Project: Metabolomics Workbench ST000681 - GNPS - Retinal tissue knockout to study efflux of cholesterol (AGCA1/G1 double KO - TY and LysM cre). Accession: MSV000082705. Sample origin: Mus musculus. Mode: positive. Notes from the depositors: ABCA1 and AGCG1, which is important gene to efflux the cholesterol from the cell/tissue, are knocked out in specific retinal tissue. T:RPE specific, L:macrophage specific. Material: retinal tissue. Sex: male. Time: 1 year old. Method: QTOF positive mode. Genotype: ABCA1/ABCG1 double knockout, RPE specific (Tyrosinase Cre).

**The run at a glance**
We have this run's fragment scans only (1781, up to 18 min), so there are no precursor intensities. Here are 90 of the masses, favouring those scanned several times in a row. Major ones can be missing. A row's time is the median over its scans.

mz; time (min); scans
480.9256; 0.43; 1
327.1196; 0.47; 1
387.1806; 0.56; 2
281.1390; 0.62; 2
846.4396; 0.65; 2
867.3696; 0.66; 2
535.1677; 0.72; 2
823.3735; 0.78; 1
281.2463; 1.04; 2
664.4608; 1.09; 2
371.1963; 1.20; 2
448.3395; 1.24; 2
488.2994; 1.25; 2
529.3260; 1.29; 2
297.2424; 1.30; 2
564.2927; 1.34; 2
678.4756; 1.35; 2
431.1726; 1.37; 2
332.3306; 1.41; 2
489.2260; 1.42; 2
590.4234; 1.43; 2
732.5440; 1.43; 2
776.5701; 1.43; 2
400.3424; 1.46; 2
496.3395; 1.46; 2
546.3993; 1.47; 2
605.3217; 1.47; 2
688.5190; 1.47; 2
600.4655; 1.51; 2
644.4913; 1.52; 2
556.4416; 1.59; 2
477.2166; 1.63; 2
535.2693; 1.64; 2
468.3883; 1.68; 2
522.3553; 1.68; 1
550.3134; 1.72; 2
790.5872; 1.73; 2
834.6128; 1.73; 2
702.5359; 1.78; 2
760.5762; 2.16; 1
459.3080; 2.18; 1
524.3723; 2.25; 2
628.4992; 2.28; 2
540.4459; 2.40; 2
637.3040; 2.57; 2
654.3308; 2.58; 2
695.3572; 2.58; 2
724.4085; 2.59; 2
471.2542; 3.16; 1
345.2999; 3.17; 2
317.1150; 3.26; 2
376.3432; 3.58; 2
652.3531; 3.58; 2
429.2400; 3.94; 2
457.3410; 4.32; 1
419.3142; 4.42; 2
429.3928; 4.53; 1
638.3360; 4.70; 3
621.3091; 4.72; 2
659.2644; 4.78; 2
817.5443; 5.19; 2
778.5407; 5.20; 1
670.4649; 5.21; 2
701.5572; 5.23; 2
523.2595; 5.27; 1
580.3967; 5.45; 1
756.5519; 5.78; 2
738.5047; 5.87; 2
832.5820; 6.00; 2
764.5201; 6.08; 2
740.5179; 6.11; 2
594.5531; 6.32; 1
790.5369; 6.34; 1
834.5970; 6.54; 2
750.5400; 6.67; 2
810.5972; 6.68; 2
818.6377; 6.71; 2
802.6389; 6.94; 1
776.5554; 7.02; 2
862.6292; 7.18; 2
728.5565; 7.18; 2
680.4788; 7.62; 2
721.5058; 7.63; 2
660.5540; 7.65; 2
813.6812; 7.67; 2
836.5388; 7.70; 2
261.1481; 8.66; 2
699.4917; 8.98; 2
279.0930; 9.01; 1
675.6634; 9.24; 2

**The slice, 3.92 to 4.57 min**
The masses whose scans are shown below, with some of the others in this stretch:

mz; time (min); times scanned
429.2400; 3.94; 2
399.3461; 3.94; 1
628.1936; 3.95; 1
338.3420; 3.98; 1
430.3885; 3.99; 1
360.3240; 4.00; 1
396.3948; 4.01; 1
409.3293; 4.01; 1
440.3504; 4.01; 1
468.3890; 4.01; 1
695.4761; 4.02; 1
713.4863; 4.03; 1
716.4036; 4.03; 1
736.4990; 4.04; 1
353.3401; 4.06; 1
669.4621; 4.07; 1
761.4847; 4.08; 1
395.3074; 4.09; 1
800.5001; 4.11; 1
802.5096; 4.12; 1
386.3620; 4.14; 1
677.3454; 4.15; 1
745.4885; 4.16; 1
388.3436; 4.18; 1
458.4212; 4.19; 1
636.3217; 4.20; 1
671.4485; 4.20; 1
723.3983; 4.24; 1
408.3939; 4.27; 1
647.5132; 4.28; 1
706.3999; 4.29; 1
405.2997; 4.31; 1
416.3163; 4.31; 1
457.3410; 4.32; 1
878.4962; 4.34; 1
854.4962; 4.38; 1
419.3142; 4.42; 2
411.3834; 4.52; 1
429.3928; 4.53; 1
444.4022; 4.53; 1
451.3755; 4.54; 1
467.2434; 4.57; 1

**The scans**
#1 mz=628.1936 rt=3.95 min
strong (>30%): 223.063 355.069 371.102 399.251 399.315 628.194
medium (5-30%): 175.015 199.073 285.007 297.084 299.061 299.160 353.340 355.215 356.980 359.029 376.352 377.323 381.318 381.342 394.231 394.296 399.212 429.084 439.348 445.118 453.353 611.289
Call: Reads as siloxane background ion. This scan alone may not settle the call.

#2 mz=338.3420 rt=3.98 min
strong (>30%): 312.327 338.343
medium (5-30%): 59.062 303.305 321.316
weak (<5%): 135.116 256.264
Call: The ion is C22H44NO+.
Peak assignments: 338.343 = precursor; 321.316 = C22H41O+ loss of NH3; 312.327 = C20H42NO+ loss of C2H2; 303.305 = C22H39+ loss of H2O + NH3; 256.264 = C16H34NO+ loss of C6H10; 135.116 = C10H15+

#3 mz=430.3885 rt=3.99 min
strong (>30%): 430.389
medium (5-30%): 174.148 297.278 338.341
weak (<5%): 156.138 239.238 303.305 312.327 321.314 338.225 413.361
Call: Likely formula C25H51NO4 ([M+H]+, ion C25H52NO4+). Class: Fatty Acyls.
Possible structures for C25H51NO4 [M+H]+ (probability): CCCCCCCCCCCCCCCC(=O)OC(C)CN(CC(C)O)CC(C)O (in silico), p=17%; other, p=83%
Peak assignments: 430.389 = precursor; 413.361 = C25H49O4+ loss of NH3; 338.341 = C22H44NO+ loss of C3H8O3; 321.314 = C22H41O+; 312.327 = C20H42NO+ loss of C5H10O3; 303.305 = C22H39+; 297.278 = C19H37O2+ loss of C6H15NO2; 239.238 = C16H31O+ loss of C9H21NO3; 174.148 = C9H20NO2+; 156.138 = C9H18NO+

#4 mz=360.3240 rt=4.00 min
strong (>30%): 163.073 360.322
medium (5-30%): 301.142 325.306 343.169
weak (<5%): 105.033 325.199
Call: The ion is C22H43NNaO+. This ion alone may not settle the call. Some main peaks are unassigned, so the spectrum may be mixed.

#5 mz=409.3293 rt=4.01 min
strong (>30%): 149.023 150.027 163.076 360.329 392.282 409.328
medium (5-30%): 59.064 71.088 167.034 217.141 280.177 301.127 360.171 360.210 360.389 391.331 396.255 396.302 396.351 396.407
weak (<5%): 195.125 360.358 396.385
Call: Ion formula probably C23H46NaO4+. This ion alone may not settle the call.

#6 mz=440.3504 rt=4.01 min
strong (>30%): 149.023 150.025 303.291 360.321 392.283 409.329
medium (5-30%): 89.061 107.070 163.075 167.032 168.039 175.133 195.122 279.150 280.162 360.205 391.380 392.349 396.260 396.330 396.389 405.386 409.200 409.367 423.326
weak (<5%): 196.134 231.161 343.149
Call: Low-mass fragments fit 107.070 C4H11O3+, 89.061 C4H9O2+. No confident formula. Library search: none.

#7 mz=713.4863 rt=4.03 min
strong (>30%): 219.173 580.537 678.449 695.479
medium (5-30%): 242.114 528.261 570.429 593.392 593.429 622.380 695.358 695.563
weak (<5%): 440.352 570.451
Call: Precursor loses H2O to 695.479, H2O + NH3 to 678.449. No confident formula. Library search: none.

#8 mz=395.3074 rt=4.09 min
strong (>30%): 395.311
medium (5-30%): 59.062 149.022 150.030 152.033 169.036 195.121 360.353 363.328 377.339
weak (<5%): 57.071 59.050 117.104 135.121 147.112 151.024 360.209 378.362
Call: Low-mass fragments fit 59.050 C3H7O+, 57.071 C4H9+. No confident formula. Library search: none.

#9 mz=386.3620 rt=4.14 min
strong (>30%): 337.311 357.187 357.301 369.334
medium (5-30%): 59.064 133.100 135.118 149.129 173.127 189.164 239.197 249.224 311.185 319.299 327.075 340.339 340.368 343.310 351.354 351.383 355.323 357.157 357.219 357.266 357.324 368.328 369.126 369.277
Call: Likely formula C23H44O3 ([M+NH4]+, ion C23H48NO3+).

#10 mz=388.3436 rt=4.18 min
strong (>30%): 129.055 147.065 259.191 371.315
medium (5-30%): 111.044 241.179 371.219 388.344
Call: Likely Di(2-ethylhexyl) adipate, CCCCC(CC)COC(=O)CCCCC(=O)OCC(CC)CCCC or a close isomer (C22H42O4, [M+NH4]+). Class: Fatty Acyls.
Possible structures for C22H42O4 [M+NH4]+ (probability): Di(2-ethylhexyl) adipate, CCCCC(CC)COC(=O)CCCCC(=O)OCC(CC)CCCC, p=42%; Dioctyl adipate, CCCCCCCCOC(=O)CCCCC(=O)OCCCCCCCC, p=7%; other, p=51%
Peak assignments: 388.344 = precursor; 371.315 = C22H43O4+ loss of NH3; 259.191 = C14H27O4+ loss of C8H19N; 147.065 = C6H11O4+; 129.055 = C6H9O3+; 111.044 = C6H7O2+

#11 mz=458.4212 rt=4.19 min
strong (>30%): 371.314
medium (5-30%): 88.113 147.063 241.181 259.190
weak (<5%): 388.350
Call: Likely formula C27H52O4 ([M+NH4]+, ion C27H56NO4+). Class: Fatty Acyls.
Possible structures for C27H52O4 [M+NH4]+ (probability): 1-O-hexadecyl 6-O-pentan-2-yl hexanedioate, CCCCCCCCCCCCCCCCOC(=O)CCCCC(=O)OC(C)CCC, p=6%; 1-O-hexadecyl 6-O-pentan-3-yl hexanedioate, CCCCCCCCCCCCCCCCOC(=O)CCCCC(=O)OC(CC)CC, p=4%; other, p=90%
Peak assignments: 371.314 = C22H43O4+ loss of C5H13N; 259.190 = C14H27O4+ loss of C13H29N; 241.181 = C14H25O3+

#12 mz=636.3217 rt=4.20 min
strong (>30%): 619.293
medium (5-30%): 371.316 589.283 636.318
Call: Tentative formulas, best first: C33H50NO9S+, score 0.13. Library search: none.

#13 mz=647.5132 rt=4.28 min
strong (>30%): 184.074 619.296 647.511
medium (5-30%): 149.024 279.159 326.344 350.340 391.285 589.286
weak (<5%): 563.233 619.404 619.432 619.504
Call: Fragments are those of a sphingomyelin. Mass fits SM 30:1;O2, C35H71N2O6P, as [M+H]+. Only the total of carbons and double bonds is known.
Peak assignments: 647.511 = precursor; 350.340 = C23H44NO+; 326.344 = C21H44NO+; 184.074 = C5H15NO4P+; 149.024 = C8H5O3+

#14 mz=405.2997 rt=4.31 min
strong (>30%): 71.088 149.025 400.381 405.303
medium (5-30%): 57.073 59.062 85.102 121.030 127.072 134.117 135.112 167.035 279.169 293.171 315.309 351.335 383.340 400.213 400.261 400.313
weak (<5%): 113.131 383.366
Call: Likely formula C25H40O4 ([M+H]+, ion C25H41O4+). Some main peaks are unassigned, so the spectrum may be mixed.

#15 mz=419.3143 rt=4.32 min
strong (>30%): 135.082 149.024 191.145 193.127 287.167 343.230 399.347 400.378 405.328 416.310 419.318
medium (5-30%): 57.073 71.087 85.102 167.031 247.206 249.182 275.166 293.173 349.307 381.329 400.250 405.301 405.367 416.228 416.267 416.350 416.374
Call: Likely formula C26H42O4 ([M+H]+, ion C26H43O4+). Some main peaks are unassigned, so the spectrum may be mixed.

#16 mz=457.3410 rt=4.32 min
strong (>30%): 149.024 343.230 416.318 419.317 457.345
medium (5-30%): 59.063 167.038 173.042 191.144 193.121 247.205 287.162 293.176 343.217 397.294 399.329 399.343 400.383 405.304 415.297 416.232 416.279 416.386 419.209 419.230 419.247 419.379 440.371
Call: Ion formula probably C28H45N2O3+. This ion alone may not settle the call.

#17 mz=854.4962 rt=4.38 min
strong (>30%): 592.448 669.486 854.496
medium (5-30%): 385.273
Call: Ion formula probably C48H73NO10P+.

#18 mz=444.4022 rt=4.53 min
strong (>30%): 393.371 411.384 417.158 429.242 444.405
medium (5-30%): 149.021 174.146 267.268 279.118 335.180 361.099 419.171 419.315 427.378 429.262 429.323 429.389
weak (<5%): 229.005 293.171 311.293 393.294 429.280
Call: Ion formula probably C26H54NO4+. This scan alone may not settle the call. Some main peaks are unassigned, so the spectrum may be mixed.

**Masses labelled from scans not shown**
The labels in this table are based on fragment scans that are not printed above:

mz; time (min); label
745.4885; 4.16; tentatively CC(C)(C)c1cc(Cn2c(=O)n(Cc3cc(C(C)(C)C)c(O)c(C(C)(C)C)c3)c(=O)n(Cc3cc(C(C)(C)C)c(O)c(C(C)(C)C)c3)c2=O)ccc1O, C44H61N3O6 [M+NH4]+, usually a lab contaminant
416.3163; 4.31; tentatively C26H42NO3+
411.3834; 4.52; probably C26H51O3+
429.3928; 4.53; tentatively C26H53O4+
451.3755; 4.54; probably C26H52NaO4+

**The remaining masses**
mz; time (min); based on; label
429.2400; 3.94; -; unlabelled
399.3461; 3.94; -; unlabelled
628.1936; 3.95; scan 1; probably a siloxane background ion
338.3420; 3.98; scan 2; C22H44NO+
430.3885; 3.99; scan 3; probably C25H51NO4 [M+H]+
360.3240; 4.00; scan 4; probably C22H43NNaO+ (the spectrum may be mixed)
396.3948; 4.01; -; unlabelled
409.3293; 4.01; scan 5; tentatively C23H46NaO4+
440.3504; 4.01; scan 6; unlabelled
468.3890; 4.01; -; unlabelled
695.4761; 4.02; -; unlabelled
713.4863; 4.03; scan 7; unlabelled
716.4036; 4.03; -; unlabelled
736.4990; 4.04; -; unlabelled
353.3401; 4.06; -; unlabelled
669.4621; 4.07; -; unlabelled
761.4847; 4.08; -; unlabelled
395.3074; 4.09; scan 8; unlabelled
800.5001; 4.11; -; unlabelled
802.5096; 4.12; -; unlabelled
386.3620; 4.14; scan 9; probably C23H44O3 [M+NH4]+
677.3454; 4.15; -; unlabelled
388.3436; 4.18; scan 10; likely Di(2-ethylhexyl) adipate or an isomer, C22H42O4 [M+NH4]+, usually a lab contaminant
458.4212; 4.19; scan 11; probably C27H52O4 [M+NH4]+
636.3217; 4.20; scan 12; unlabelled
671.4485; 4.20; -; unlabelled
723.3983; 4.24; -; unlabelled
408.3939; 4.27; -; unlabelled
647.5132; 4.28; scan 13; SM 30:1;O2, C35H71N2O6P [M+H]+
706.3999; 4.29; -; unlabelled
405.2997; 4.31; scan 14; probably C25H40O4 [M+H]+ (the spectrum may be mixed)
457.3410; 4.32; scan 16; tentatively C28H45N2O3+
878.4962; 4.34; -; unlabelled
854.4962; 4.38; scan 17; tentatively C48H73NO10P+
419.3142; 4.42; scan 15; probably C26H42O4 [M+H]+ (the spectrum may be mixed)
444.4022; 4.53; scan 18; tentatively C26H54NO4+ (the spectrum may be mixed)
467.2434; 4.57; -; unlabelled